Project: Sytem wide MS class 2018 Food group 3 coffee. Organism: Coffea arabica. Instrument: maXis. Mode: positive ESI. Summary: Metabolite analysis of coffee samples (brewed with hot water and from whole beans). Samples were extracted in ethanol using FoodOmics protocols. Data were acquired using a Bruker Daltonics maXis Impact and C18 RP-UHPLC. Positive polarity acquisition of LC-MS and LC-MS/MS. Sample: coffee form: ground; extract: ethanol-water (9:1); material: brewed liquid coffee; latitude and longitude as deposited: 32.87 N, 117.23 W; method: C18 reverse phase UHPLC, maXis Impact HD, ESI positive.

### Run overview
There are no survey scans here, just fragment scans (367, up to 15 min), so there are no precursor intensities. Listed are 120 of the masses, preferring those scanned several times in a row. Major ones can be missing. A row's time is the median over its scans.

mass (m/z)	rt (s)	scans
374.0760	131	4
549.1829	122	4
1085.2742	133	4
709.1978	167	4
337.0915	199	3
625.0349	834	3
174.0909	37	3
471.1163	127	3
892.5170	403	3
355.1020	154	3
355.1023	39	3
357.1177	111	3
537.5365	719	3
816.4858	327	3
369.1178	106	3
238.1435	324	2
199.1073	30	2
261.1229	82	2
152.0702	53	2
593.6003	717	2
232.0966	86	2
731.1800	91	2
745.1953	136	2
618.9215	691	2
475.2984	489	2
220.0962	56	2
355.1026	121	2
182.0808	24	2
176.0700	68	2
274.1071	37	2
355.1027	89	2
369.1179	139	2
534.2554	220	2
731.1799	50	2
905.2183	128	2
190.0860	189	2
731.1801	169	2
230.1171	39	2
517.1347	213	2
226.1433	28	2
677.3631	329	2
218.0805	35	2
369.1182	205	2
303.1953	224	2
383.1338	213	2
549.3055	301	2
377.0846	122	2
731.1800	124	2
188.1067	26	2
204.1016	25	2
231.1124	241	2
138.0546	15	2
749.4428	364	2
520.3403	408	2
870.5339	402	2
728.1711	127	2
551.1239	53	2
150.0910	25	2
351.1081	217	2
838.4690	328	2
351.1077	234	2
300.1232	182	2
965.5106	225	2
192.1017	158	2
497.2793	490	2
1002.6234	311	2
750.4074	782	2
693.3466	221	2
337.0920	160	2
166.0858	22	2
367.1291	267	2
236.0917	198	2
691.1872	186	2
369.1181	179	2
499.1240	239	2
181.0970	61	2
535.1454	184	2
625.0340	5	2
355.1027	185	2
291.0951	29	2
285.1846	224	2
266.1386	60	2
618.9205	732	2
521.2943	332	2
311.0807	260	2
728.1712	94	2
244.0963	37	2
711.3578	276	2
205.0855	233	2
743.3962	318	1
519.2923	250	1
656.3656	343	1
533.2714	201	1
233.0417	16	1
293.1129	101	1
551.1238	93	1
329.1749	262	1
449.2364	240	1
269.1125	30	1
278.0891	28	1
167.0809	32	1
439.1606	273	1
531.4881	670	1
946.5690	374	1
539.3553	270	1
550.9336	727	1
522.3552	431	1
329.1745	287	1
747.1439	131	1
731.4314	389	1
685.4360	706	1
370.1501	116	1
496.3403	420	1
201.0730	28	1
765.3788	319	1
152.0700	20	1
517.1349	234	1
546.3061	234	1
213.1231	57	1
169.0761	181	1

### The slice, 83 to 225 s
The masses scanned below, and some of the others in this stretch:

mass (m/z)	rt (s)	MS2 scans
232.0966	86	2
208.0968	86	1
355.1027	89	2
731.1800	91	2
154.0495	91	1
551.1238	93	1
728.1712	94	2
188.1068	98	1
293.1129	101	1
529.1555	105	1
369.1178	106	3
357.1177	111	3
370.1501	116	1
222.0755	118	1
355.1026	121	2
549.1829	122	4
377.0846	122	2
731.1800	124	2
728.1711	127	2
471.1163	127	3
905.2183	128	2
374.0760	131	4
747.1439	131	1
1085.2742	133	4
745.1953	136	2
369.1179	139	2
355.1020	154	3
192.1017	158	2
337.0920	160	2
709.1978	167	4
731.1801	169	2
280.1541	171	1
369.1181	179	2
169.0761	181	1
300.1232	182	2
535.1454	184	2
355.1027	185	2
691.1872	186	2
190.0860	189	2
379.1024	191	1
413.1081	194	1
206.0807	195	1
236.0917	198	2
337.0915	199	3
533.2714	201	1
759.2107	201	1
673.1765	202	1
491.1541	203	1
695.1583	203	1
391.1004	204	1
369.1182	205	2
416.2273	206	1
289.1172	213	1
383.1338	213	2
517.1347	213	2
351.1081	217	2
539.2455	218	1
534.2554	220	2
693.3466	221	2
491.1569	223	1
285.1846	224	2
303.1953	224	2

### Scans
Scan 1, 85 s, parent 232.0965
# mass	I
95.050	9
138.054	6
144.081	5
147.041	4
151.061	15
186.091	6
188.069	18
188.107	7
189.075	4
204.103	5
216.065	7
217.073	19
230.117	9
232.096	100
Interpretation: Composition C13H14NO3+; not identified further. This scan alone may not settle the call.

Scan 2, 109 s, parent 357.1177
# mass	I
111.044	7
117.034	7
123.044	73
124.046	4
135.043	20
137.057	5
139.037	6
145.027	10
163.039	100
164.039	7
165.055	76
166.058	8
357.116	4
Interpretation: Tentatively O=C(CCc1ccc(O)c(O)c1)OC1CC(O)(C(=O)O)CC(O)C1O or a related isomer (C16H20O9, [M+H]+). Estimated probability 0.51.
Peak formulas, by exact mass: 357.116 C16H21O9+ precursor | 165.055 C9H9O3+ | 163.039 C9H7O3+ | 145.027 C9H5O2+ | 123.044 C7H7O2+ | 117.034 C8H5O+ | 111.044 C6H7O2+
Structure candidates for C16H20O9 [M+H]+, most likely first: 36% O=C(CCc1ccc(O)c(O)c1)OC1CC(O)(C(=O)O)CC(O)C1O | 3% O=C(CCc1ccc(O)c(O)c1)OC1C(O)CC(O)(C(=O)O)CC1O (in silico) | 61% other

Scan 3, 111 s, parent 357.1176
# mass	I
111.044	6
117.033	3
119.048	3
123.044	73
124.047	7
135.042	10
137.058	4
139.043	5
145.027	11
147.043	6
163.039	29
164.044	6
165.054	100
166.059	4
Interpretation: Tentatively O=C(CCc1ccc(O)c(O)c1)OC1CC(O)(C(=O)O)CC(O)C1O or a related isomer (C16H20O9, [M+H]+). Estimated probability 0.51. Likely class: Organooxygen compounds.
Peak formulas, by exact mass: 165.054 C9H9O3+ | 163.039 C9H7O3+ | 147.043 C9H7O2+ | 145.027 C9H5O2+ | 123.044 C7H7O2+ | 111.044 C6H7O2+
Structure candidates for C16H20O9 [M+H]+, most likely first: 36% O=C(CCc1ccc(O)c(O)c1)OC1CC(O)(C(=O)O)CC(O)C1O | 3% O=C(CCc1ccc(O)c(O)c1)OC1C(O)CC(O)(C(=O)O)CC1O (in silico) | 61% other

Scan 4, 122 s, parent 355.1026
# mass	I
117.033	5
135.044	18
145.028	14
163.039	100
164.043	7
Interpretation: Putatively Chlorogenic Acid (C16H18O9, [M+H]+): c1(C=CC(=O)OC2CC(O)(C(=O)O)CC(O)C2O)ccc(O)c(O)c1 Could also be Cryptochlorogenic acid (O=C(C=Cc1ccc(O)c(O)c1)OC1C(O)CC(O)(C(=O)O)CC1O). (Organic oxygen compounds / Organooxygen compounds).
Peak formulas, by exact mass: 163.039 C9H7O3+ | 145.028 C9H5O2+ | 135.044 C8H7O2+ | 117.033 C8H5O+

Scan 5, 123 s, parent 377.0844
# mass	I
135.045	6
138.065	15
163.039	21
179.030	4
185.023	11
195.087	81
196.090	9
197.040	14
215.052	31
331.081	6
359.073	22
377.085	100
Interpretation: Comes out with scan 4, and the two masses fit one molecule, C16H18O9, as [M+H]+ there and [M+Na]+ here. The ion is then C16H18NaO9+.

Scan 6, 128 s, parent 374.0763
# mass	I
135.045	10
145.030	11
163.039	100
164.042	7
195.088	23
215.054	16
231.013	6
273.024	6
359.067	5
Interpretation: Tentative formulas, best first: C15H15F3N3O3S+ 0.64. Top candidate: [M+H]+ of C15H14F3N3O3S.

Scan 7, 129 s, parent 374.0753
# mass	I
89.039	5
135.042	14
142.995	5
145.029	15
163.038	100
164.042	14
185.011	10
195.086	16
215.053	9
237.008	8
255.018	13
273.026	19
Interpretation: Tentative formulas, best first: C14H17ClN3O7+ 0.14; C13H17N3O8P+ 0.12.

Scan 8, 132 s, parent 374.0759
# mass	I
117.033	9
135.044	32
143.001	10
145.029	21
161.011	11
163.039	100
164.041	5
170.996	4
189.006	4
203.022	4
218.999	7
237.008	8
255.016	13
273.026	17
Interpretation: Unknown.

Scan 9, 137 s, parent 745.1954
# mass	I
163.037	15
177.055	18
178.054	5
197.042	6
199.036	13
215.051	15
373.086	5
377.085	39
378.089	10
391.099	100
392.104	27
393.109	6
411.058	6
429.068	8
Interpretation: Likely formula C33H38O18 ([M+Na]+, ion C33H38NaO18+). Estimated probability 0.90. Likely class: Organooxygen compounds.
Peak formulas, by exact mass: 429.068 C17H17O13+ | 215.051 C7H12NaO6+ | 199.036 C10H8NaO3+ | 197.042 C7H10NaO5+ | 163.037 C7H8NaO3+

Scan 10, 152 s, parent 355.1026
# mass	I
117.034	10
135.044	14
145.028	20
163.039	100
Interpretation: Likely Chlorogenic Acid, O=C(C=Cc1ccc(O)c(O)c1)OC1CC(O)(C(=O)O)CC(O)C1O (C16H18O9, [M+H]+). Estimated probability 0.87. Likely class: Cinnamic acids and derivatives.
Peak formulas, by exact mass: 163.039 C9H7O3+ caffeoyl acylium | 145.028 C9H5O2+ | 135.044 C8H7O2+ | 117.034 C8H5O+
Structure candidates for C16H18O9 [M+H]+, most likely first: 87% Chlorogenic Acid, O=C(C=Cc1ccc(O)c(O)c1)OC1CC(O)(C(=O)O)CC(O)C1O | 4% Cryptochlorogenic acid, O=C(C=Cc1ccc(O)c(O)c1)OC1C(O)CC(O)(C(=O)O)CC1O | 9% other

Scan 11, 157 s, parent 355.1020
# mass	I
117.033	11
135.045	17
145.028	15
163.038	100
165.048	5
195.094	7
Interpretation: Composition C16H19O9+; not identified further. Another ion of the same compound would help confirm this.

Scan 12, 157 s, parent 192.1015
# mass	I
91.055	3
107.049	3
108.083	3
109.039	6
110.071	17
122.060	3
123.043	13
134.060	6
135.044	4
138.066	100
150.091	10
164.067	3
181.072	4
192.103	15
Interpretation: Composition C11H14NO2+; not identified further. This scan alone may not settle the call.

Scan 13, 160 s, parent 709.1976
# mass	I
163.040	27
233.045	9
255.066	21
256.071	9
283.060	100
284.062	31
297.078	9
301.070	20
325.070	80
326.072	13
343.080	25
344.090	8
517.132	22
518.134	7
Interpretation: Likely formula C32H36O18 ([M+H]+, ion C32H37O18+). Estimated probability 0.83.
Peak formulas, by exact mass: 517.132 C25H25O12+ | 343.080 C18H15O7+ | 325.070 C18H13O6+ | 301.070 C16H13O6+ | 283.060 C16H11O5+ | 255.066 C15H11O4+ | 233.045 C12H9O5+ | 163.040 C9H7O3+

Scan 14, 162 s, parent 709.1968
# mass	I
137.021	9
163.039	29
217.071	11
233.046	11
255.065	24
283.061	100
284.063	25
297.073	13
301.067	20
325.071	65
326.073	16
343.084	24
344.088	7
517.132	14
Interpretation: Likely formula C32H36O18 ([M+H]+, ion C32H37O18+). Estimated probability 0.84.
Peak formulas, by exact mass: 517.132 C25H25O12+ | 325.071 C18H13O6+ | 283.061 C16H11O5+ | 255.065 C15H11O4+ | 217.071 C9H13O6+ | 163.039 C9H7O3+

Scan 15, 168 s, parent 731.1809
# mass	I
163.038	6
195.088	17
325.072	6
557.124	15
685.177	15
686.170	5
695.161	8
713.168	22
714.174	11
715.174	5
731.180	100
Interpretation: Elutes with scan 13, and the two masses fit one molecule, C32H36O18, as [M+H]+ there and [M+Na]+ here. So this ion is probably C32H36NaO18+.
Peak formulas, by exact mass: 731.180 C32H36NaO18+ precursor | 714.174 C32H35NaO17+• | 713.168 C32H34NaO17+ (loss of H2O) | 557.124 C25H26NaO13+ | 325.072 C9H18NaO11+ | 163.038 C9H7O3+

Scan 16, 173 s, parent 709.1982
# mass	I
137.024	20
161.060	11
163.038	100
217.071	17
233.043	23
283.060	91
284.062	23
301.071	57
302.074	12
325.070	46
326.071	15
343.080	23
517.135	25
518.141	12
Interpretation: Likely formula C32H36O18 ([M+H]+, ion C32H37O18+). Estimated probability 0.83.
Peak formulas, by exact mass: 518.141 C25H26O12+• | 517.135 C25H25O12+ | 343.080 C18H15O7+ | 325.070 C18H13O6+ | 301.071 C16H13O6+ | 283.060 C16H11O5+ | 233.043 C12H9O5+ | 217.071 C9H13O6+ | 163.038 C9H7O3+ | 161.060 C10H9O2+ | 137.024 C7H5O3+

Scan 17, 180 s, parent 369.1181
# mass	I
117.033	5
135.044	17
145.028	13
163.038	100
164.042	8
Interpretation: Likely formula C17H20O9 ([M+H]+, ion C17H21O9+). Estimated probability 0.99. Likely class: Cinnamic acids and derivatives.
Peak formulas, by exact mass: 163.038 C9H7O3+ | 145.028 C9H5O2+ | 135.044 C8H7O2+ | 117.033 C8H5O+

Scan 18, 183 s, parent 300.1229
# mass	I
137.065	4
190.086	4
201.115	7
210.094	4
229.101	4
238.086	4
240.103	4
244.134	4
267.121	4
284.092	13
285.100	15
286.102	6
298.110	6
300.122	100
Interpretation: Best ion formula, uncertain: C17H18NO4+. Estimated probability 0.56.
Peak formulas, by exact mass: 300.122 C17H18NO4+ precursor | 285.100 C16H15NO4+• | 284.092 C16H14NO4+ (loss of CH4) | 244.134 C15H18NO2+ (loss of C2O2) | 238.086 C15H12NO2+ (loss of C2H6O2) | 201.115 C13H15NO+• | 190.086 C11H12NO2+

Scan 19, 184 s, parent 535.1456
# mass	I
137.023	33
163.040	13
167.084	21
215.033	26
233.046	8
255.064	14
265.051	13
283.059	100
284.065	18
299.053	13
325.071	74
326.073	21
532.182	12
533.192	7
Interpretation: Best ion formula, uncertain: C25H27O13+. Estimated probability 0.73.
Peak formulas, by exact mass: 325.071 C18H13O6+ | 299.053 C16H11O6+ | 283.059 C16H11O5+ | 255.064 C15H11O4+ | 215.033 C12H7O4+ | 137.023 C7H5O3+

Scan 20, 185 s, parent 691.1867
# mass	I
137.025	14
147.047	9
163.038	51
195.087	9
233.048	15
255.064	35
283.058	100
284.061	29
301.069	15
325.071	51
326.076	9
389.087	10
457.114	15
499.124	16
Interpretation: Best ion formula, uncertain: C32H35O17+. Estimated probability 0.80.
Peak formulas, by exact mass: 499.124 C25H23O11+ | 457.114 C23H21O10+ | 389.087 C19H17O9+ | 325.071 C18H13O6+ | 301.069 C16H13O6+ | 283.058 C16H11O5+ | 255.064 C15H11O4+ | 195.087 C7H15O6+

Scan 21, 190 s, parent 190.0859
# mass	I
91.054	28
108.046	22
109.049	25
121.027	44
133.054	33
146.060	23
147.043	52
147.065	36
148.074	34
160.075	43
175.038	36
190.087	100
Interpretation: Composition C11H12NO2+; not identified further. This scan alone may not settle the call.

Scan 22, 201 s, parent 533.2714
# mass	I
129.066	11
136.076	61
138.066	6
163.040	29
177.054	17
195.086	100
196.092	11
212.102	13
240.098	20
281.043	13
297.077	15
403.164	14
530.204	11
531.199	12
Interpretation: Small ions: 136.076 C8H10NO+, 129.066 C5H9N2O2+. Often a marker: 136.076 (tyrosine immonium); isomers are possible.

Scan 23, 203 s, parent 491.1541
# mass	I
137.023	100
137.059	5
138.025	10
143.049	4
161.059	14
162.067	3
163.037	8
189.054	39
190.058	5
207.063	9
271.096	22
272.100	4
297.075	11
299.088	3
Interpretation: Best ion formula, uncertain: C24H27O11+. Estimated probability 0.75.
Peak formulas, by exact mass: 297.075 C17H13O5+ | 271.096 C16H15O4+ | 189.054 C11H9O3+ | 161.059 C10H9O2+ | 137.059 C8H9O2+ | 137.023 C7H5O3+

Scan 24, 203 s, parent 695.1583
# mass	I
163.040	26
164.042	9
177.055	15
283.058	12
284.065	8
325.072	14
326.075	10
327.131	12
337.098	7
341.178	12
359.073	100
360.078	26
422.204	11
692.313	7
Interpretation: Best ion formula, uncertain: C32H32NaO16+. Another ion of the same compound would help confirm this. Estimated probability 0.90.
Peak formulas, by exact mass: 359.073 C16H16NaO8+ | 325.072 C9H18NaO11+ | 177.055 C10H9O3+ | 163.040 C9H7O3+

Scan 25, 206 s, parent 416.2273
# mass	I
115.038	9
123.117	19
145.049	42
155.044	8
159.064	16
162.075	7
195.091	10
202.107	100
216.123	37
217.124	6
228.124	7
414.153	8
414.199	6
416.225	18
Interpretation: Likely formula C20H33NO8 ([M+H]+, ion C20H34NO8+). This scan alone may not settle the call. Estimated probability 0.89.
Peak formulas, by exact mass: 416.225 C20H34NO8+ precursor | 216.123 C10H18NO4+ | 202.107 C9H16NO4+ | 159.064 C7H11O4+ | 145.049 C6H9O4+ | 123.117 C9H15+ | 115.038 C5H7O3+

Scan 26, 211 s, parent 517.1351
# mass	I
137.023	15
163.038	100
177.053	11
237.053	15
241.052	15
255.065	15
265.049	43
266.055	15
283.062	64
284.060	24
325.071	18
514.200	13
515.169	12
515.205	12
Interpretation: Best ion formula, uncertain: C25H25O12+. This scan alone may not settle the call. Estimated probability 0.69.
Peak formulas, by exact mass: 325.071 C18H13O6+ | 265.049 C16H9O4+ | 255.065 C15H11O4+ | 163.038 C9H7O3+ | 137.023 C7H5O3+

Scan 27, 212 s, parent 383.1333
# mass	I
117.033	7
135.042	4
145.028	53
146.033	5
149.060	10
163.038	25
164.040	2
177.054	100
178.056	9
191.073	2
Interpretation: Tentatively Methyl 3-O-feruloylquinate, COC(=O)C1(O)CC(O)C(O)C(OC(=O)C=Cc2ccc(O)c(OC)c2)C1 or a related isomer (C18H22O9, [M+H]+). Estimated probability 0.52.
Peak formulas, by exact mass: 177.054 C10H9O3+ | 163.038 C9H7O3+ | 145.028 C9H5O2+ | 117.033 C8H5O+
Structure candidates for C18H22O9 [M+H]+, most likely first: 20% Methyl 3-O-feruloylquinate, COC(=O)C1(O)CC(O)C(O)C(OC(=O)C=Cc2ccc(O)c(OC)c2)C1 | 11% COC(=O)C1(O)CC(O)C(OC(=O)C=Cc2ccc(O)c(OC)c2)C(O)C1 | 69% other

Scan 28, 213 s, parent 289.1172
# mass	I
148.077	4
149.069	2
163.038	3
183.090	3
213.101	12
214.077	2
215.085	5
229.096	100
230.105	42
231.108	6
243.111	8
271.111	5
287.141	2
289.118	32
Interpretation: Likely formula C15H16N2O4 ([M+H]+, ion C15H17N2O4+). Estimated probability 0.78.
Peak formulas, by exact mass: 289.118 C15H17N2O4+ precursor | 243.111 C14H15N2O2+ (loss of CH2O2) | 230.105 C13H14N2O2+• | 229.096 C13H13N2O2+ (loss of C2H4O2) | 213.101 C13H13N2O+ (loss of C2H4O3)

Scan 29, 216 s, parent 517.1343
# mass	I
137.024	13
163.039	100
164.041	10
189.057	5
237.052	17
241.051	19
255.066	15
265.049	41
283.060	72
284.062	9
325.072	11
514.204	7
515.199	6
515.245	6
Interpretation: Likely formula C25H24O12 ([M+H]+, ion C25H25O12+). Estimated probability 0.84.
Peak formulas, by exact mass: 283.060 C16H11O5+ | 265.049 C16H9O4+ | 255.066 C15H11O4+ | 163.039 C9H7O3+ | 137.024 C7H5O3+
Structure candidates for C25H24O12 [M+H]+, most likely first: 8% O=C(C=Cc1ccc2c(c1)OC(=O)CC(c1ccc(O)c(O)c1)O2)OC1CC(O)(C(=O)O)CC(O)C1O (in silico) | 7% Cynarin, O=C(C=Cc1ccc(O)c(O)c1)OC1CC(OC(=O)C=Cc2ccc(O)c(O)c2)(C(=O)O)CC(O)C1O | 6% 3,4-di-O-caffeoylquinic acid, O=C(C=Cc1ccc(O)c(O)c1)OC1CC(O)(C(=O)O)CC(O)C1OC(=O)C=Cc1ccc(O)c(O)c1 | 5% Isochlorogenic acid A, O=C(C=Cc1ccc(O)c(O)c1)OC1CC(O)(C(=O)O)CC(OC(=O)C=Cc2ccc(O)c(O)c2)C1O | 74% other

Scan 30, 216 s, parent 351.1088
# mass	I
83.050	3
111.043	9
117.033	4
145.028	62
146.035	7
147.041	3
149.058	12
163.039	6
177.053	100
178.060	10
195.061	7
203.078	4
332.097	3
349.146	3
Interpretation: Composition C17H19O8+; not identified further. Estimated probability 1.00.
Peak formulas, by exact mass: 177.053 C10H9O3+ | 163.039 C9H7O3+ | 145.028 C9H5O2+ | 111.043 C6H7O2+

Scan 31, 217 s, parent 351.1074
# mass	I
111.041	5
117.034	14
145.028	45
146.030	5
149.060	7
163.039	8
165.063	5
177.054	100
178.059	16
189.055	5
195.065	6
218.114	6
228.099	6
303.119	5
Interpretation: Composition C17H19O8+; not identified further. Estimated probability 1.00. Likely class: Cinnamic acids and derivatives.
Peak formulas, by exact mass: 195.065 C10H11O4+ | 189.055 C11H9O3+ | 177.054 C10H9O3+ | 163.039 C9H7O3+ | 145.028 C9H5O2+ | 117.034 C8H5O+

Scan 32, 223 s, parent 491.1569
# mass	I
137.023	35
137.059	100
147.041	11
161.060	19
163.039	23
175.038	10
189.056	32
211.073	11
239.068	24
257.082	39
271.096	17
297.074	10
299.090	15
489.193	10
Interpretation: Best ion formula, uncertain: C24H27O11+. This scan alone may not settle the call. Estimated probability 0.84.
Peak formulas, by exact mass: 299.090 C17H15O5+ | 297.074 C17H13O5+ | 271.096 C16H15O4+ | 239.068 C15H11O3+ | 175.038 C10H7O3+ | 163.039 C9H7O3+ | 161.060 C10H9O2+ | 137.059 C8H9O2+ | 137.023 C7H5O3+

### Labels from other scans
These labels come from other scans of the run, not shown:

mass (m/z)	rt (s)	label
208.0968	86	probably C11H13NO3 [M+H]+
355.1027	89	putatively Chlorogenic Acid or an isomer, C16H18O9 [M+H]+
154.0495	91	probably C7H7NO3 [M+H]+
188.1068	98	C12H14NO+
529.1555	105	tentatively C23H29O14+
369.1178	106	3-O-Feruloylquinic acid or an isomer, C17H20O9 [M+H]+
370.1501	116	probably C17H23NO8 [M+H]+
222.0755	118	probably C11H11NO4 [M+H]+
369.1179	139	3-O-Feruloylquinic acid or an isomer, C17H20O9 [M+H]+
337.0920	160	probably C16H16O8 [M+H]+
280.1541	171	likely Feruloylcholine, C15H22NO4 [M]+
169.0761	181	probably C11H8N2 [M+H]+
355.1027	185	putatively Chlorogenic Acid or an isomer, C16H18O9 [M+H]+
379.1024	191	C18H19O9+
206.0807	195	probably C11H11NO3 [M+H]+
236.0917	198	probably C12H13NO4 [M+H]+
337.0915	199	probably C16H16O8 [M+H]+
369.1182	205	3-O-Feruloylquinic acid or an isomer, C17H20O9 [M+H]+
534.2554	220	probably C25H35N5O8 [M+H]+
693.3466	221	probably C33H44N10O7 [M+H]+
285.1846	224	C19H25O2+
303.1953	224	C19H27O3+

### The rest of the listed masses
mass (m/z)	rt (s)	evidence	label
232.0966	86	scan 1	probably C13H14NO3+
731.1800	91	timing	probably [2M+Na]+ of the molecule that gives 355.1027 (putatively Chlorogenic Acid or an isomer)
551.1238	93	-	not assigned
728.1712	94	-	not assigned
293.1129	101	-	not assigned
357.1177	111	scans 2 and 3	tentatively O=C(CCc1ccc(O)c(O)c1)OC1CC(O)(C(=O)O)CC(O)C1O or an isomer, C16H20O9 [M+H]+
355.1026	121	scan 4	putatively Chlorogenic Acid or an isomer, C16H18O9 [M+H]+
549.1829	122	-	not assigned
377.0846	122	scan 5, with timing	probably [M+Na]+ of the molecule that gives 355.1026 (putatively Chlorogenic Acid or an isomer)
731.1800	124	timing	probably [2M+Na]+ of the molecule that gives 355.1026 (putatively Chlorogenic Acid or an isomer)
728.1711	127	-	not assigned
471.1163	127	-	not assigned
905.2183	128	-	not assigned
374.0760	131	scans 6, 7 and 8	not assigned
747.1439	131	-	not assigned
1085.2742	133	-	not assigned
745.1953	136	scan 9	probably C33H38O18 [M+Na]+
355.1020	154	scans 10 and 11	likely Chlorogenic Acid, C16H18O9 [M+H]+
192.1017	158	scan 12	probably C11H14NO2+
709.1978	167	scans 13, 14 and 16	probably C32H36O18 [M+H]+
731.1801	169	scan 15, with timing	probably [M+Na]+ of the molecule that gives 709.1978 (C32H36O18)
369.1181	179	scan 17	probably C17H20O9 [M+H]+
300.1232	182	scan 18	tentatively C17H18NO4+
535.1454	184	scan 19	tentatively C25H27O13+
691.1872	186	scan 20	tentatively C32H35O17+
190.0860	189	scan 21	probably C11H12NO2+
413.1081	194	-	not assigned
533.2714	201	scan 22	not assigned
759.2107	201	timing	probably [2M+Na]+ of the molecule that gives 369.1182 (3-O-Feruloylquinic acid or an isomer)
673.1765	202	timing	probably [2M+H]+ of the molecule that gives 337.0915 (C16H16O8)
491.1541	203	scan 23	tentatively C24H27O11+
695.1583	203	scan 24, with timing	probably [2M+Na]+ of the molecule that gives 337.0915 (C16H16O8)
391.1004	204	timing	probably [M+Na]+ of the molecule that gives 369.1182 (3-O-Feruloylquinic acid or an isomer)
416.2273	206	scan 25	probably C20H33NO8 [M+H]+
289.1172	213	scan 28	probably C15H16N2O4 [M+H]+
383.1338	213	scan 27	tentatively Methyl 3-O-feruloylquinate or an isomer, C18H22O9 [M+H]+
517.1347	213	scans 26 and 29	probably C25H24O12 [M+H]+
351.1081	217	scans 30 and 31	C17H19O8+
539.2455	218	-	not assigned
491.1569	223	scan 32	tentatively C24H27O11+

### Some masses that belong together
- At 89 s, 2 masses probably come from one molecule, putatively Chlorogenic Acid or an isomer (C16H18O9): 355.1027 [M+H]+ and 731.1800 [2M+Na]+.
- At 121 s, 3 masses probably come from one molecule, putatively Chlorogenic Acid or an isomer (C16H18O9): 355.1026 [M+H]+, 377.0846 [M+Na]+ and 731.1800 [2M+Na]+.
- At 167 s, 2 masses probably come from one molecule, C32H36O18: 709.1978 [M+H]+ and 731.1801 [M+Na]+.
- At 199 s, 3 masses probably come from one molecule, C16H16O8: 337.0915 [M+H]+, 673.1765 [2M+H]+ and 695.1583 [2M+Na]+.
- At 205 s, 3 masses probably come from one molecule, 3-O-Feruloylquinic acid or an isomer (C17H20O9): 369.1182 [M+H]+, 391.1004 [M+Na]+ and 759.2107 [2M+Na]+.